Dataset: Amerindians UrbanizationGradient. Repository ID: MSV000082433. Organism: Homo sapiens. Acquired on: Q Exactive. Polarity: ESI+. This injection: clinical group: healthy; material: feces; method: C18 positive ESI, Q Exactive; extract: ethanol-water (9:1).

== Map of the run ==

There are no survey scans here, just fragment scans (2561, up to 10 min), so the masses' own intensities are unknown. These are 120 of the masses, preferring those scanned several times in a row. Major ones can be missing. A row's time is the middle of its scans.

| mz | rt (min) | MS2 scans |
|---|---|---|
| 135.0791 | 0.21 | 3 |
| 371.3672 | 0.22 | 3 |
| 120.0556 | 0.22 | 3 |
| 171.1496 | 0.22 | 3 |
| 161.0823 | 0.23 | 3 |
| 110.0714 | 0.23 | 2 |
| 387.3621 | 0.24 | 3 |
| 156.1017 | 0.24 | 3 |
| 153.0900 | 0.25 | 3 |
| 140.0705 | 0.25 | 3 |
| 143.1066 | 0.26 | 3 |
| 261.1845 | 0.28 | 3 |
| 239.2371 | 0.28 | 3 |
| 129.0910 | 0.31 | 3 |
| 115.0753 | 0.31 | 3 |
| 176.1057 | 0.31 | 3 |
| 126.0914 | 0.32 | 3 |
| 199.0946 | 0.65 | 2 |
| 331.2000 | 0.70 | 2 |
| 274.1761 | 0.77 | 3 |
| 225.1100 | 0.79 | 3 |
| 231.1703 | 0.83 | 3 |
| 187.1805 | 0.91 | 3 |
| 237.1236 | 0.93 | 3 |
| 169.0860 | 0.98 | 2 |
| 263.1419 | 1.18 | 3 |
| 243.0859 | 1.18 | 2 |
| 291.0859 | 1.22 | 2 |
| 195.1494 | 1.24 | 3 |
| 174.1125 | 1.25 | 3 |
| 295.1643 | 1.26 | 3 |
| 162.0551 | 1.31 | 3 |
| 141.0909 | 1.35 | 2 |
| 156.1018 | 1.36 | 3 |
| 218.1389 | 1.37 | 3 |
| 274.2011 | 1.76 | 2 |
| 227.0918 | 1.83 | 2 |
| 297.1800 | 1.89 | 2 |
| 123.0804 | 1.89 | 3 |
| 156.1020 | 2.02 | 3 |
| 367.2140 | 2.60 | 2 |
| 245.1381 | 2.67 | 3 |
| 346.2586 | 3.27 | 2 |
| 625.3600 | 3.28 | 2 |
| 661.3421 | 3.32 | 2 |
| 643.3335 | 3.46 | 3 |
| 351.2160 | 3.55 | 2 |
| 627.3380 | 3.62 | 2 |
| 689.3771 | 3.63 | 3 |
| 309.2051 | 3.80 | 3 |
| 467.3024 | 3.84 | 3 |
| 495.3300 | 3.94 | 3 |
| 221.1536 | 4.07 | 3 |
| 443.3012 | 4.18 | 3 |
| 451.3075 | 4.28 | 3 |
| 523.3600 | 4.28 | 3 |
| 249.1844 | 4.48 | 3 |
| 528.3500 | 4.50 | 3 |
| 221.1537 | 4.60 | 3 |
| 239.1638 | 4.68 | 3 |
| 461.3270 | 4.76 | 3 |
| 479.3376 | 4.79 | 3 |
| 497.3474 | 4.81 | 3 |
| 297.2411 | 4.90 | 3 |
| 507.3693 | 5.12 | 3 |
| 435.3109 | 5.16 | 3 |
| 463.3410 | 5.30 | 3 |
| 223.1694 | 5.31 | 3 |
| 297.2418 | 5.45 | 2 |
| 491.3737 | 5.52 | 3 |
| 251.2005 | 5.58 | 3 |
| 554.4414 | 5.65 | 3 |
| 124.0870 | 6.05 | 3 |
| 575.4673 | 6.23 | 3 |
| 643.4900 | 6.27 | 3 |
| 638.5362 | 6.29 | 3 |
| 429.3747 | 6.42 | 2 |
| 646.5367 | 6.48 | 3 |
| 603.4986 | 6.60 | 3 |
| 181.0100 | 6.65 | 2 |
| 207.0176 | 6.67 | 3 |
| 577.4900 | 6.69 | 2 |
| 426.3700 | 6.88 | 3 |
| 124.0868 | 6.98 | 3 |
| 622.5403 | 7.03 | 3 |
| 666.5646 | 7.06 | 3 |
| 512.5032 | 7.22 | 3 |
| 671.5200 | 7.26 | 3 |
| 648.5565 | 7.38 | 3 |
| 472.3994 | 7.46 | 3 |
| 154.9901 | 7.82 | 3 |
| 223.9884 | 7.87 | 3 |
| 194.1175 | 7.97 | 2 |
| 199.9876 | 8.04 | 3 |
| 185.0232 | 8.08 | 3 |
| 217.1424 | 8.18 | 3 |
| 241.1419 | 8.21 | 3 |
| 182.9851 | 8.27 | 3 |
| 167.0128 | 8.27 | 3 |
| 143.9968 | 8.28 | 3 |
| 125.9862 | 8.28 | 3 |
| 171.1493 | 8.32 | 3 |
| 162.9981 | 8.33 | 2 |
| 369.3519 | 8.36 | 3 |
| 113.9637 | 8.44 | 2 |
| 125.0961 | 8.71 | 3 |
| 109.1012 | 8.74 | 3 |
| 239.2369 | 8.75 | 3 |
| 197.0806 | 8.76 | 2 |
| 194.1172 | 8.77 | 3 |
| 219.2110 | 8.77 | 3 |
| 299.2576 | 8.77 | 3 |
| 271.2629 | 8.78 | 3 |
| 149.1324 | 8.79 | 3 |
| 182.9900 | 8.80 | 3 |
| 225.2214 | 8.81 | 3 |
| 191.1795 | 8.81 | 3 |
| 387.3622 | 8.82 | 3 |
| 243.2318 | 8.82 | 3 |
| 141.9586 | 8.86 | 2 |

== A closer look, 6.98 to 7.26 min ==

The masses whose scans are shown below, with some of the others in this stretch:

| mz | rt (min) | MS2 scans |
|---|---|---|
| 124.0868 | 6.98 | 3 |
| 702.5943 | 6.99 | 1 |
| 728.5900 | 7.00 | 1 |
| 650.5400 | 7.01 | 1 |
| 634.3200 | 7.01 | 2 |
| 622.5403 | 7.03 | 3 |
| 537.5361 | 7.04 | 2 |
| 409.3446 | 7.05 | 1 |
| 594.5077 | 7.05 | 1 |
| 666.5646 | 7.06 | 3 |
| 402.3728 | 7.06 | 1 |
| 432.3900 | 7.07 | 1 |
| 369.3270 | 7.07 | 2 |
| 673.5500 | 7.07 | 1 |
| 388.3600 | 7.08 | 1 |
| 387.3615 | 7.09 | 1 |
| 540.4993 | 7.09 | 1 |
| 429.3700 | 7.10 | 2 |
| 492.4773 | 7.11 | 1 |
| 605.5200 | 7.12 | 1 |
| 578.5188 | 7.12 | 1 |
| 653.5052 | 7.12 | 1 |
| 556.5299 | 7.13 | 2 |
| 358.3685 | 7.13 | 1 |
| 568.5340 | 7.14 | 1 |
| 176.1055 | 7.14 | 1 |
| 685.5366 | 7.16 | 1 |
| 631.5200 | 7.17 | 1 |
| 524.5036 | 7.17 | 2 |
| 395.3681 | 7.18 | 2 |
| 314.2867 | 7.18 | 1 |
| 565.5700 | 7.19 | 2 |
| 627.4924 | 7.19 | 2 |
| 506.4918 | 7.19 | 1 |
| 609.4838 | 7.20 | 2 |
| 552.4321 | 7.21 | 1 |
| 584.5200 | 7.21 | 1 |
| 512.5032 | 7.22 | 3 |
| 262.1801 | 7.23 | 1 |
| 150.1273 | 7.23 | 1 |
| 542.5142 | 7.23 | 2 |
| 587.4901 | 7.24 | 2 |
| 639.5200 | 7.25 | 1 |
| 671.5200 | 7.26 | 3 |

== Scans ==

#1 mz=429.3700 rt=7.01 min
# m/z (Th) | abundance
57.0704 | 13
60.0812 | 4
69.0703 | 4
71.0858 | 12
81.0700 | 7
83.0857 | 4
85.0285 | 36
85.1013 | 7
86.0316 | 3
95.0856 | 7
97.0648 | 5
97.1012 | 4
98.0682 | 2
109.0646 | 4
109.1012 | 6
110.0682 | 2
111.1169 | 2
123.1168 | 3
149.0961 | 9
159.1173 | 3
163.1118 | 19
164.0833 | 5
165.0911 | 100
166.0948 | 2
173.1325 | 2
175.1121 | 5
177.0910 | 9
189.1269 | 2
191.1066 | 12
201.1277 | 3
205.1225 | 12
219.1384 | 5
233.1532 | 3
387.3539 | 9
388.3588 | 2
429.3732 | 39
Composition C29H49O2+; not identified further.
Chance of each structure: Cc1c(C)c2c(c(C)c1O)C=CC(C)(CCCC(C)CCCC(C)CCCC(C)C)O2 as [M+H]+: 12%; Tocopherylquinone, CC1=C(C)C(=O)C(CCC(C)(O)CCCC(C)CCCC(C)CCCC(C)C)=C(C)C1=O as [M+H-H2O]+: 9%; Cc1c(C)c2c(c(C)c1O)CCC(C)(CCCC(C)CCCC(C)CCCC(C)(C)O)O2 as [M+H-H2O]+: 4%; 13-hydroxy-alpha-tocopherol, Cc1c(C)c2c(c(C)c1O)CCC(C)(CCCC(C)CCCC(C)CCCC(C)CO)O2 as [M+H-H2O]+: 3%; none of these: 72%
Peaks: 57.0704 C4H9+; 71.0858 C5H11+; 81.0700 C6H9+; 85.0285 C4H5O2+; 85.1013 C6H13+; 95.0856 C7H11+; 97.0648 C6H9O+; 109.1012 C8H13+; 149.0961 C10H13O+; 163.1118 C11H15O+; 165.0911 C10H13O2+; 175.1121 C12H15O+; 177.0910 C11H13O2+; 191.1066 C12H15O2+; 205.1225 C13H17O2+; 219.1384 C14H19O2+; 429.3732 precursor

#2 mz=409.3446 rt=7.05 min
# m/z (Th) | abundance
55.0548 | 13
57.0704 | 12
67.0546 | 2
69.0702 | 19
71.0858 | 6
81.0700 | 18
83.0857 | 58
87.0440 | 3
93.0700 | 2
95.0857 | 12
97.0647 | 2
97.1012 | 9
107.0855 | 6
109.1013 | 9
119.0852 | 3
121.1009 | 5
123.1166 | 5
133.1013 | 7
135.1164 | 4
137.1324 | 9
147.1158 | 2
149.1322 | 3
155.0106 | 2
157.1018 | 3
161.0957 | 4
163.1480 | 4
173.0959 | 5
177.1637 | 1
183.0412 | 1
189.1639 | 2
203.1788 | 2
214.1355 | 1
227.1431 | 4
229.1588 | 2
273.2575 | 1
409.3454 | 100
Likely formula C29H44O ([M+H]+, ion C29H45O+). Likely class: Steroids and steroid derivatives.
Chance of each structure: CCC(C=CC(C)C1CCC2C3C=CC4=CC(=O)CCC4(C)C3CCC12C)C(C)C as [M+H]+ (in silico): 17%; 6-Hydroxystigmasta-4,22-dien-3-one, CCC(C=CC(C)C1CCC2C3CC(O)C4=CC(=O)CCC4(C)C3CCC12C)C(C)C as [M+H-H2O]+: 6%; none of these: 77%
Peaks: 55.0548 C4H7+; 57.0704 C4H9+; 69.0702 C5H9+; 71.0858 C5H11+; 81.0700 C6H9+; 83.0857 C6H11+; 95.0857 C7H11+; 97.1012 C7H13+; 107.0855 C8H11+; 109.1013 C8H13+; 119.0852 C9H11+; 123.1166 C9H15+; 137.1324 C10H17+; 149.1322 C11H17+; 157.1018 C12H13+; 161.0957 C11H13O+; 163.1480 C12H19+; 173.0959 C12H13O+; 227.1431 C16H19O+; 409.3454 precursor

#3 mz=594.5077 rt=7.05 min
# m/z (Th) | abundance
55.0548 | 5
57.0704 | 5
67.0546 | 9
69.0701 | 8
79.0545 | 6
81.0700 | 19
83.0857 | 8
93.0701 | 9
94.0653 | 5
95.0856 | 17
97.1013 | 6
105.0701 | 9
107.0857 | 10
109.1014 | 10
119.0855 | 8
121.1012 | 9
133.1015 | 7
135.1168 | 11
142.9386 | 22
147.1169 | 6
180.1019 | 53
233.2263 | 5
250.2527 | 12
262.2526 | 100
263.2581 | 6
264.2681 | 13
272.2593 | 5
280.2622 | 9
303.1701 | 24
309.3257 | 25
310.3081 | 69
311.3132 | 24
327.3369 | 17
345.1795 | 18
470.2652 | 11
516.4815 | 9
Ion formula probably C36H68NO5+.
Peaks: 55.0548 C4H7+; 57.0704 C4H9+; 67.0546 C5H7+; 69.0701 C5H9+; 79.0545 C6H7+; 81.0700 C6H9+; 83.0857 C6H11+; 93.0701 C7H9+; 95.0856 C7H11+; 97.1013 C7H13+; 105.0701 C8H9+; 107.0857 C8H11+; 109.1014 C8H13+; 119.0855 C9H11+; 147.1169 C11H15+; 180.1019 C10H14NO2+; 233.2263 C17H29+; 250.2527 C17H32N+; 262.2526 C18H32N+; 264.2681 C18H34N+; 272.2593 C16H34NO2+; 280.2622 C18H34NO+

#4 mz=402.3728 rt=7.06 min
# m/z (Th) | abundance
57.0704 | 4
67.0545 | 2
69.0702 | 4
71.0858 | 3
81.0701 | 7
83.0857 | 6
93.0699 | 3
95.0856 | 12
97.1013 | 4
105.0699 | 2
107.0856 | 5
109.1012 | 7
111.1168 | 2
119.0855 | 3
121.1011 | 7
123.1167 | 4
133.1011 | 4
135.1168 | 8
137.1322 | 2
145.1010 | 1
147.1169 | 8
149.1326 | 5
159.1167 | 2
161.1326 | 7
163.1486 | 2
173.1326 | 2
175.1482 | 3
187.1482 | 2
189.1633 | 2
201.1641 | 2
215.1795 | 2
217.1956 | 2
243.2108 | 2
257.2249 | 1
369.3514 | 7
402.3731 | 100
Composition C27H48NO+; not identified further.
Peaks: 57.0704 C4H9+; 67.0545 C5H7+; 69.0702 C5H9+; 71.0858 C5H11+; 81.0701 C6H9+; 83.0857 C6H11+; 93.0699 C7H9+; 95.0856 C7H11+; 97.1013 C7H13+; 105.0699 C8H9+; 107.0856 C8H11+; 109.1012 C8H13+; 111.1168 C8H15+; 119.0855 C9H11+; 123.1167 C9H15+; 137.1322 C10H17+; 145.1010 C11H13+; 147.1169 C11H15+; 149.1326 C11H17+; 159.1167 C12H15+; 161.1326 C12H17+; 163.1486 C12H19+; 173.1326 C13H17+; 175.1482 C13H19+; 187.1482 C14H19+; 189.1633 C14H21+; 201.1641 C15H21+; 215.1795 C16H23+; 217.1956 C16H25+; 243.2108 C18H27+; 257.2249 C19H29+; 402.3731 precursor

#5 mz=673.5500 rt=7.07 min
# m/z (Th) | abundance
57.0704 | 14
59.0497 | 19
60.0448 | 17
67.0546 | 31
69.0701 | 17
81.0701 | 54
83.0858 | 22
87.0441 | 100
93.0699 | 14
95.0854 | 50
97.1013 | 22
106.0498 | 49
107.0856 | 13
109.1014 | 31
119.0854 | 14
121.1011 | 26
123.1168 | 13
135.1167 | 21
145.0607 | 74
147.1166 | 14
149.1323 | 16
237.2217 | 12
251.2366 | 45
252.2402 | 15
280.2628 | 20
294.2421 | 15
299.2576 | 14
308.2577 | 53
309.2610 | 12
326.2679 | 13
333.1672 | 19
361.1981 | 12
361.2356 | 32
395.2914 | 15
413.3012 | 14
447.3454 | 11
Fragments with one fitting formula: 149.1323 C11H17+, 147.1166 C11H15+, 145.0607 C5H9N2O3+, 123.1168 C9H15+, 119.0854 C9H11+, 109.1014 C8H13+, 107.0856 C8H11+, 106.0498 C3H8NO3+, 97.1013 C7H13+, 95.0854 C7H11+, 93.0699 C7H9+, 87.0441 C4H7O2+, 83.0858 C6H11+, 81.0701 C6H9+, 69.0701 C5H9+, 67.0546 C5H7+, 60.0448 C2H6NO+, 59.0497 C3H7O+, 57.0704 C4H9+. Formula candidates: C41H73N2O5+, score 0.17.

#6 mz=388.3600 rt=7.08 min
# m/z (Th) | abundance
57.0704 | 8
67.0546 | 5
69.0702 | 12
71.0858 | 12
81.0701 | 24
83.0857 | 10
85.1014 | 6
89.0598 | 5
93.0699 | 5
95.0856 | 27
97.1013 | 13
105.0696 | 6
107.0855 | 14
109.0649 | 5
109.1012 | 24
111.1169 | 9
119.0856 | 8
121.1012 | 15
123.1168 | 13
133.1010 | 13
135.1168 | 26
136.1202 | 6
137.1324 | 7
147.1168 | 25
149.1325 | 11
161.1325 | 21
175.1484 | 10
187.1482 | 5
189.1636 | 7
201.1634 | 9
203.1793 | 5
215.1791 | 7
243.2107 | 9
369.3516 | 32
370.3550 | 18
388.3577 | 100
Ion formula probably C26H46NO+.
Peaks: 57.0704 C4H9+; 67.0546 C5H7+; 69.0702 C5H9+; 71.0858 C5H11+; 81.0701 C6H9+; 83.0857 C6H11+; 85.1014 C6H13+; 93.0699 C7H9+; 95.0856 C7H11+; 97.1013 C7H13+; 105.0696 C8H9+; 107.0855 C8H11+; 109.0649 C7H9O+; 109.1012 C8H13+; 111.1169 C8H15+; 119.0856 C9H11+; 123.1168 C9H15+; 137.1324 C10H17+; 147.1168 C11H15+; 149.1325 C11H17+; 161.1325 C12H17+; 175.1484 C13H19+; 187.1482 C14H19+; 189.1636 C14H21+; 201.1634 C15H21+; 203.1793 C15H23+; 215.1791 C16H23+; 243.2107 C18H27+; 388.3577 precursor

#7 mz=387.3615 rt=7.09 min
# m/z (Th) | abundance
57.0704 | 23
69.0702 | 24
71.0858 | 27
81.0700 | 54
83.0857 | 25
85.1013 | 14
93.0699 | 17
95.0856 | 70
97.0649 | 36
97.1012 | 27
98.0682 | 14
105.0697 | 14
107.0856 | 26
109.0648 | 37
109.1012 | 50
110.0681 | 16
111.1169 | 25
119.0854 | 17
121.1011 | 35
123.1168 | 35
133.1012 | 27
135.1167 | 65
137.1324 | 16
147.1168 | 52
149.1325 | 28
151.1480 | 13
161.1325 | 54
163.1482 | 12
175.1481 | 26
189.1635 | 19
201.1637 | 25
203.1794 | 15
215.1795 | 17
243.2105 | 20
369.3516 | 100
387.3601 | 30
Likely formula C27H46O ([M+H]+, ion C27H47O+).
Chance of each structure for C27H46O [M+H]+: Cholestan-3-One, CC(C)CCCC(C)C1CCC2C3CCC4CC(=O)CCC4(C)C3CCC12C: 15%; CC(C)CCCC(C)C1CCC2C3CCC4CC(O)CCC45CC35CCC12C: 5%; none of these: 80%
Peaks: 57.0704 C4H9+; 69.0702 C5H9+; 71.0858 C5H11+; 81.0700 C6H9+; 83.0857 C6H11+; 85.1013 C6H13+; 93.0699 C7H9+; 95.0856 C7H11+; 97.0649 C6H9O+; 97.1012 C7H13+; 105.0697 C8H9+; 107.0856 C8H11+; 109.0648 C7H9O+; 109.1012 C8H13+; 111.1169 C8H15+; 119.0854 C9H11+; 123.1168 C9H15+; 137.1324 C10H17+; 147.1168 C11H15+; 149.1325 C11H17+; 151.1480 C11H19+; 161.1325 C12H17+; 163.1482 C12H19+; 175.1481 C13H19+; 189.1635 C14H21+; 201.1637 C15H21+; 203.1794 C15H23+; 215.1795 C16H23+; 243.2105 C18H27+; 369.3516 C27H45+ (loss of H2O); 387.3601 precursor

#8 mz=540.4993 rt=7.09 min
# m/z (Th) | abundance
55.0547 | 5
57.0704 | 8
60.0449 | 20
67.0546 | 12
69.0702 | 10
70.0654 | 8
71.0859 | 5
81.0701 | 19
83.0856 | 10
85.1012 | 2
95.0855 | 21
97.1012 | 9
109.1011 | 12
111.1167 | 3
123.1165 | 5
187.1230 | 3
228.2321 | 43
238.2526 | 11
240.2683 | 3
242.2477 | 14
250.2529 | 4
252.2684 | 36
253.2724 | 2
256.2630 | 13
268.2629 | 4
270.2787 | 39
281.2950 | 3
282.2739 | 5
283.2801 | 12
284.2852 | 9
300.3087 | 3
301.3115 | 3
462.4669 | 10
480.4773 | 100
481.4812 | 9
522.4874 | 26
Composition C33H66NO4+; not identified further.
Peaks: 55.0547 C4H7+; 57.0704 C4H9+; 60.0449 C2H6NO+; 67.0546 C5H7+; 69.0702 C5H9+; 70.0654 C4H8N+; 71.0859 C5H11+; 81.0701 C6H9+; 83.0856 C6H11+; 95.0855 C7H11+; 97.1012 C7H13+; 109.1011 C8H13+; 123.1165 C9H15+; 228.2321 C14H30NO+; 238.2526 C16H32N+; 242.2477 C15H32NO+; 250.2529 C17H32N+; 252.2684 C17H34N+; 256.2630 C16H34NO+; 270.2787 C17H36NO+; 462.4669 C31H60NO+ (loss of C2H6O3); 480.4773 C31H62NO2+ (loss of C2H4O2); 522.4874 C33H64NO3+ (loss of H2O)

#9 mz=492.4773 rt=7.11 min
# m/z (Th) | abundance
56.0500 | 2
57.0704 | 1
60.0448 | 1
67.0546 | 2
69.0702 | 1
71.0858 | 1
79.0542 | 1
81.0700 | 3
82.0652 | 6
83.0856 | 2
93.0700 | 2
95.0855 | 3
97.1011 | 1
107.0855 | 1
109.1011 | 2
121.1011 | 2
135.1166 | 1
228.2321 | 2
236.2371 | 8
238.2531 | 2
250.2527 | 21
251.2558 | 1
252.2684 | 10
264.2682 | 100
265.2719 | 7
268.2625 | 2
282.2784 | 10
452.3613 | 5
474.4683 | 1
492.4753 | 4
Level 3: Cer 18:1;O2/14:0 | C32H63NO3 | [M+H-H2O]+. Double-bond positions are not determined.
Peaks: 82.0652 C5H8N+; 236.2371 C16H30N+; 250.2527 C17H32N+; 252.2684 C17H34N+; 264.2682 C18H34N+; 282.2784 C18H36NO+; 492.4753 precursor

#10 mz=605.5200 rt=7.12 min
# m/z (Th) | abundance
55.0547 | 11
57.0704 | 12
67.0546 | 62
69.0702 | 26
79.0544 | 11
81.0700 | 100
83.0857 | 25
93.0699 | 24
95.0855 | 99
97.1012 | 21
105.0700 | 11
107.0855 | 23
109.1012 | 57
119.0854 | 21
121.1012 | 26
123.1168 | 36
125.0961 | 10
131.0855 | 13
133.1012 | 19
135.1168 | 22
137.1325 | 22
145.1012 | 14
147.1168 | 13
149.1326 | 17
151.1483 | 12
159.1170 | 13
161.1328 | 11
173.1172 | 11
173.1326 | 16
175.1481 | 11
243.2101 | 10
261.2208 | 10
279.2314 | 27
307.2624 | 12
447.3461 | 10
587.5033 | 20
Ion formula probably C35H70N2NaO4+. This ion alone may not settle the call.
Peaks: 55.0547 C4H7+; 57.0704 C4H9+; 67.0546 C5H7+; 69.0702 C5H9+; 79.0544 C6H7+; 81.0700 C6H9+; 83.0857 C6H11+; 93.0699 C7H9+; 95.0855 C7H11+; 97.1012 C7H13+; 105.0700 C8H9+; 107.0855 C8H11+; 109.1012 C8H13+; 119.0854 C9H11+; 123.1168 C9H15+; 125.0961 C8H13O+; 131.0855 C10H11+; 137.1325 C10H17+; 145.1012 C11H13+; 147.1168 C11H15+; 149.1326 C11H17+; 151.1483 C11H19+; 159.1170 C12H15+; 161.1328 C12H17+; 173.1172 C9H17O3+; 173.1326 C13H17+; 175.1481 C13H19+; 261.2208 C18H29O+; 447.3461 C26H48NaO4+

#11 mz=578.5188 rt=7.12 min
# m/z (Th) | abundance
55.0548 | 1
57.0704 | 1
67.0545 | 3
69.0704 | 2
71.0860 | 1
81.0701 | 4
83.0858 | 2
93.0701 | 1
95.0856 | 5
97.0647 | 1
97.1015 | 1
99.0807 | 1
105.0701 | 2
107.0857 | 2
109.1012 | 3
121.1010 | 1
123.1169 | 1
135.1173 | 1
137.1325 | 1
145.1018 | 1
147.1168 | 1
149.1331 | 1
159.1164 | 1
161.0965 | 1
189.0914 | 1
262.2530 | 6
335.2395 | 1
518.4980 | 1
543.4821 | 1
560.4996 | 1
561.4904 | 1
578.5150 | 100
Losses from the precursor: NH3 to 561.4904, H2O + NH3 to 543.4821, C2H4O2 to 518.4980. Fragments with one fitting formula: 159.1164 C12H15+, 149.1331 C11H17+, 147.1168 C11H15+, 145.1018 C11H13+, 137.1325 C10H17+, 123.1169 C9H15+, 109.1012 C8H13+, 107.0857 C8H11+, 105.0701 C8H9+, 97.1015 C7H13+, 95.0856 C7H11+, 93.0701 C7H9+, 83.0858 C6H11+, 81.0701 C6H9+, 71.0860 C5H11+, 69.0704 C5H9+, 67.0545 C5H7+, 57.0704 C4H9+, 55.0548 C4H7+.

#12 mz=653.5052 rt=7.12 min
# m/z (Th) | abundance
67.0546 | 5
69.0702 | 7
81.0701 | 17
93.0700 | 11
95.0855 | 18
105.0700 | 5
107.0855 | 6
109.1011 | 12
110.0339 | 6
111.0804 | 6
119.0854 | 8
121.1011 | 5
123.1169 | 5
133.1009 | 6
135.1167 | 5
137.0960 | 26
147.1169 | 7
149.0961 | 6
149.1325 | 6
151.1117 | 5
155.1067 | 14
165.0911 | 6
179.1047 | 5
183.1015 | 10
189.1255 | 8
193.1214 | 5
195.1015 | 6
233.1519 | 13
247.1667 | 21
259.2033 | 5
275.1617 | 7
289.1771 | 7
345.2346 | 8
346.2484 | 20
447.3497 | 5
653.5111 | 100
Fragments with one fitting formula: 149.1325 C11H17+, 147.1169 C11H15+, 123.1169 C9H15+, 119.0854 C9H11+, 110.0339 C4H4N3O+, 109.1011 C8H13+, 107.0855 C8H11+, 105.0700 C8H9+, 95.0855 C7H11+, 93.0700 C7H9+, 81.0701 C6H9+, 69.0702 C5H9+, 67.0546 C5H7+.

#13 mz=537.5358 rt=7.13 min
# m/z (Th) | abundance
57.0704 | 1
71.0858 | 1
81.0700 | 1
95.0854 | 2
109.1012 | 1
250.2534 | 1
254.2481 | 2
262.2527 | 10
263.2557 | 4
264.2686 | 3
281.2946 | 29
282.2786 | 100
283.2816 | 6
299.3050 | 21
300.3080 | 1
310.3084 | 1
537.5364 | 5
Likely formula C34H68N2O2 ([M+H]+, ion C34H69N2O2+).
Chance of each structure for C34H68N2O2 [M+H]+: N-[2-(hexadecanoylamino)ethyl]hexadecanamide, CCCCCCCCCCCCCCCC(=O)NCCNC(=O)CCCCCCCCCCCCCCC: 45%; 2-hexyl-N-[2-(2-hexyldecanoylamino)ethyl]decanamide, CCCCCCCCC(CCCCCC)C(=O)NCCNC(=O)C(CCCCCC)CCCCCCCC: 4%; none of these: 51%
Peaks: 262.2527 C18H32N+; 281.2946 C18H37N2+; 282.2786 C18H36NO+; 299.3050 C18H39N2O+; 537.5364 precursor

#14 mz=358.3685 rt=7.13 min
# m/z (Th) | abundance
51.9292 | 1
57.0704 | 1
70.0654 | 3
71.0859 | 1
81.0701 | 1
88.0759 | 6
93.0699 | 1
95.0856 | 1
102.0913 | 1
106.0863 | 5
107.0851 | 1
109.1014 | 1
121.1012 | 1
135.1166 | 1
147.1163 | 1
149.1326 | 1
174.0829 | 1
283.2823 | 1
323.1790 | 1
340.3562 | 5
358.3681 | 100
Composition C22H48NO2+; not identified further.
Peaks: 57.0704 C4H9+; 71.0859 C5H11+; 81.0701 C6H9+; 93.0699 C7H9+; 95.0856 C7H11+; 107.0851 C8H11+; 109.1014 C8H13+; 149.1326 C11H17+; 340.3562 C22H46NO+ (loss of H2O); 358.3681 precursor

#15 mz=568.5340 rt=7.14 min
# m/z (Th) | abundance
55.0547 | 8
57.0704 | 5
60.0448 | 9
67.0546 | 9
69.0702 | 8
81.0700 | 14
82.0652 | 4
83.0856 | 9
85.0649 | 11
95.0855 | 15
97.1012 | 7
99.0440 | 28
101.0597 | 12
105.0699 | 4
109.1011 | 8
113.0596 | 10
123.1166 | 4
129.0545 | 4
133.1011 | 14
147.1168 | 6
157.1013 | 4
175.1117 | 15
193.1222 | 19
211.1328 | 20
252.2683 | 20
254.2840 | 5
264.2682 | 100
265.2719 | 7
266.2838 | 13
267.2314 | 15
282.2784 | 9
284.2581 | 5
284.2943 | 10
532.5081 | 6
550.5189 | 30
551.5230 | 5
Likely formula C35H69NO4 ([M+H]+, ion C35H70NO4+).
Peaks: 55.0547 C4H7+; 57.0704 C4H9+; 60.0448 C2H6NO+; 67.0546 C5H7+; 69.0702 C5H9+; 81.0700 C6H9+; 82.0652 C5H8N+; 83.0856 C6H11+; 85.0649 C5H9O+; 95.0855 C7H11+; 97.1012 C7H13+; 99.0440 C5H7O2+; 101.0597 C5H9O2+; 105.0699 C8H9+; 109.1011 C8H13+; 113.0596 C6H9O2+; 123.1166 C9H15+; 129.0545 C6H9O3+; 147.1168 C11H15+; 157.1013 C12H13+; 175.1117 C12H15O+; 193.1222 C12H17O2+; 211.1328 C12H19O3+; 252.2683 C17H34N+; 254.2840 C17H36N+; 264.2682 C18H34N+; 266.2838 C18H36N+; 267.2314 C17H31O2+; 282.2784 C18H36NO+; 284.2581 C17H34NO2+; 284.2943 C18H38NO+; 532.5081 C35H66NO2+ (loss of 2 H2O); 550.5189 C35H68NO3+ (loss of H2O)

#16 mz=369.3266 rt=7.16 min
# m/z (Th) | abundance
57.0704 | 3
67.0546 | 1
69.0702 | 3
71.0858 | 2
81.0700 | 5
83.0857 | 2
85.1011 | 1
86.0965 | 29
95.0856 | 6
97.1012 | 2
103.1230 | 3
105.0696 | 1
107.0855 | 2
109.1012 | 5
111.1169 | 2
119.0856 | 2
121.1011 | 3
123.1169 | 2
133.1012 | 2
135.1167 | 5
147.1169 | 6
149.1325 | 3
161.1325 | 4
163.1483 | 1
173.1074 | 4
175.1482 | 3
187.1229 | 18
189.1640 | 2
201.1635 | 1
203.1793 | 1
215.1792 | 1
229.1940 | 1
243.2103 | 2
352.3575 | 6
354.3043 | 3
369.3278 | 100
Ion formula probably C25H41N2+. This scan alone may not settle the call.
Peaks: 57.0704 C4H9+; 67.0546 C5H7+; 69.0702 C5H9+; 71.0858 C5H11+; 81.0700 C6H9+; 83.0857 C6H11+; 85.1011 C6H13+; 86.0965 C5H12N+; 95.0856 C7H11+; 97.1012 C7H13+; 103.1230 C5H15N2+; 107.0855 C8H11+; 109.1012 C8H13+; 111.1169 C8H15+; 119.0856 C9H11+; 123.1169 C9H15+; 147.1169 C11H15+; 149.1325 C11H17+; 161.1325 C12H17+; 163.1483 C12H19+; 173.1074 C11H13N2+; 175.1482 C13H19+; 187.1229 C12H15N2+; 189.1640 C14H21+; 215.1792 C16H23+; 243.2103 C18H27+; 369.3278 precursor

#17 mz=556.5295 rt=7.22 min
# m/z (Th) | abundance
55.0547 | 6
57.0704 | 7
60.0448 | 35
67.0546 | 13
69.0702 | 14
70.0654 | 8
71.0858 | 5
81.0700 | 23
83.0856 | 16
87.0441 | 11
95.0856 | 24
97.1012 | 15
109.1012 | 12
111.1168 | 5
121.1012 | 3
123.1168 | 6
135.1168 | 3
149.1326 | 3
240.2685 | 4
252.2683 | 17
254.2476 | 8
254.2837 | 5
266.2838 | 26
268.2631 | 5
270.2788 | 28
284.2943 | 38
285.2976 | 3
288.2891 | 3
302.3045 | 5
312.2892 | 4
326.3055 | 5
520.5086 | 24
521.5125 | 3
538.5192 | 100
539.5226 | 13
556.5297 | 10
Likely formula C34H69NO4 ([M+H]+, ion C34H70NO4+).
Peaks: 55.0547 C4H7+; 57.0704 C4H9+; 60.0448 C2H6NO+; 67.0546 C5H7+; 69.0702 C5H9+; 70.0654 C4H8N+; 71.0858 C5H11+; 81.0700 C6H9+; 83.0856 C6H11+; 87.0441 C4H7O2+; 95.0856 C7H11+; 97.1012 C7H13+; 109.1012 C8H13+; 111.1168 C8H15+; 123.1168 C9H15+; 240.2685 C16H34N+; 252.2683 C17H34N+; 254.2476 C16H32NO+; 254.2837 C17H36N+; 266.2838 C18H36N+; 268.2631 C17H34NO+; 270.2788 C17H36NO+; 284.2943 C18H38NO+; 302.3045 C18H40NO2+; 312.2892 C19H38NO2+; 326.3055 C20H40NO2+; 520.5086 C34H66NO2+ (loss of 2 H2O); 538.5192 C34H68NO3+ (loss of H2O); 556.5297 precursor

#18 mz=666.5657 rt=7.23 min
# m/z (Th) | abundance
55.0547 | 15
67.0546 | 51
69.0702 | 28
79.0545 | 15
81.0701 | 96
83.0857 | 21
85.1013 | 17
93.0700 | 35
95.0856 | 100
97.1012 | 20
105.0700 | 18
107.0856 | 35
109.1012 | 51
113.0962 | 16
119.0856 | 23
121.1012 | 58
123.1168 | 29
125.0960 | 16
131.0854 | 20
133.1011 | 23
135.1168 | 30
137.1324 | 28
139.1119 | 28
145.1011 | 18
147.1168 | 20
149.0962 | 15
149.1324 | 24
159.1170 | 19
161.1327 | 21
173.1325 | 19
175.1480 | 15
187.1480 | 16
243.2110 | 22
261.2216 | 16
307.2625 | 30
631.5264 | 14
Ion formula probably C40H76NO6+.
Peaks: 55.0547 C4H7+; 67.0546 C5H7+; 69.0702 C5H9+; 79.0545 C6H7+; 81.0701 C6H9+; 83.0857 C6H11+; 85.1013 C6H13+; 93.0700 C7H9+; 95.0856 C7H11+; 97.1012 C7H13+; 105.0700 C8H9+; 107.0856 C8H11+; 109.1012 C8H13+; 113.0962 C7H13O+; 119.0856 C9H11+; 123.1168 C9H15+; 125.0960 C8H13O+; 131.0854 C10H11+; 137.1324 C10H17+; 139.1119 C9H15O+; 145.1011 C11H13+; 147.1168 C11H15+; 149.0962 C10H13O+; 149.1324 C11H17+; 159.1170 C12H15+; 161.1327 C12H17+; 173.1325 C13H17+; 175.1480 C13H19+; 187.1480 C14H19+; 243.2110 C18H27+; 261.2216 C18H29O+; 307.2625 C20H35O2+; 631.5264 C40H71O5+ (loss of H2O + NH3)

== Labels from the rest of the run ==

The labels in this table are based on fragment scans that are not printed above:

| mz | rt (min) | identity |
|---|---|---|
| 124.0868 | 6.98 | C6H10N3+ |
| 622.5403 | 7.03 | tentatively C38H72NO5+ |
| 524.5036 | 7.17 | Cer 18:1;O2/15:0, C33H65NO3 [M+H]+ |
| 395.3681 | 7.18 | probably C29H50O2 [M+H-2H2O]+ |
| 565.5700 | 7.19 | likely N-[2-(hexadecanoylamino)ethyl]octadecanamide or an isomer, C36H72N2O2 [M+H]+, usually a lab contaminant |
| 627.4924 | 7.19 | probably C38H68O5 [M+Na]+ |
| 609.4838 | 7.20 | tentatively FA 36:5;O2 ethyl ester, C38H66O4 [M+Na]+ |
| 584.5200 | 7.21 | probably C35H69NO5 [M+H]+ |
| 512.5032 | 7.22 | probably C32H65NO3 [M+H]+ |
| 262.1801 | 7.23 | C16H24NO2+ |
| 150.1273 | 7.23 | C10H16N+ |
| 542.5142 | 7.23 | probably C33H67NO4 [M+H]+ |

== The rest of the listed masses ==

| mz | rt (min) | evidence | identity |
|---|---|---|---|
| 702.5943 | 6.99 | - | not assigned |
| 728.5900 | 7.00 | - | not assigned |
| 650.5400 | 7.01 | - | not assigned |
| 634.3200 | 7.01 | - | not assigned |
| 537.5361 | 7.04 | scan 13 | probably C34H68N2O2 [M+H]+ |
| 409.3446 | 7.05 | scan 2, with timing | probably C29H44O [M+H]+, though it may just be [M+Na]+ of the molecule that gives 387.3615 (C27H46O) |
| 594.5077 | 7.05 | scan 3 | tentatively C36H68NO5+ |
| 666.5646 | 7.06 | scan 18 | tentatively C40H76NO6+ |
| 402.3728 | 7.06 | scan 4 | C27H48NO+ |
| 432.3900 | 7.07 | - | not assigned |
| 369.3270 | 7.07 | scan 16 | tentatively C25H41N2+ |
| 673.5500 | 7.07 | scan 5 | not assigned |
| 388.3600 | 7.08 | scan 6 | tentatively C26H46NO+ |
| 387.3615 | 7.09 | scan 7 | probably C27H46O [M+H]+ |
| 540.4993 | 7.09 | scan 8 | C33H66NO4+ |
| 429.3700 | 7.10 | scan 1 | C29H49O2+ |
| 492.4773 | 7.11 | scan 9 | Cer 18:1;O2/14:0, C32H63NO3 [M+H-H2O]+ |
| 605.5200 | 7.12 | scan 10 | tentatively C35H70N2NaO4+ |
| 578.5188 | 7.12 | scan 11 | not assigned |
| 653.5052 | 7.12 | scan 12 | not assigned |
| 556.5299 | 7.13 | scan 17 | probably C34H69NO4 [M+H]+ |
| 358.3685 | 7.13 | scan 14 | C22H48NO2+ |
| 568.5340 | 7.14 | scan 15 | probably C35H69NO4 [M+H]+ |
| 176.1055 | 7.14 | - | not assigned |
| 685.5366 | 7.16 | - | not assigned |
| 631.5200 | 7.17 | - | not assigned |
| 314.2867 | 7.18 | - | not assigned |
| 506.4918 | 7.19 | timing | probably [M+H-H2O]+ of the molecule that gives 524.5036 (Cer 18:1;O2/15:0) |
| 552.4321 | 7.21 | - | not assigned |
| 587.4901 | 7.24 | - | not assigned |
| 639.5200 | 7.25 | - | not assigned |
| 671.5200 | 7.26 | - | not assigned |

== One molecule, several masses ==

- At 7.17 min, 2 masses probably come from one molecule, Cer 18:1;O2/15:0 (C33H65NO3): 524.5036 [M+H]+ and 506.4918 [M+H-H2O]+.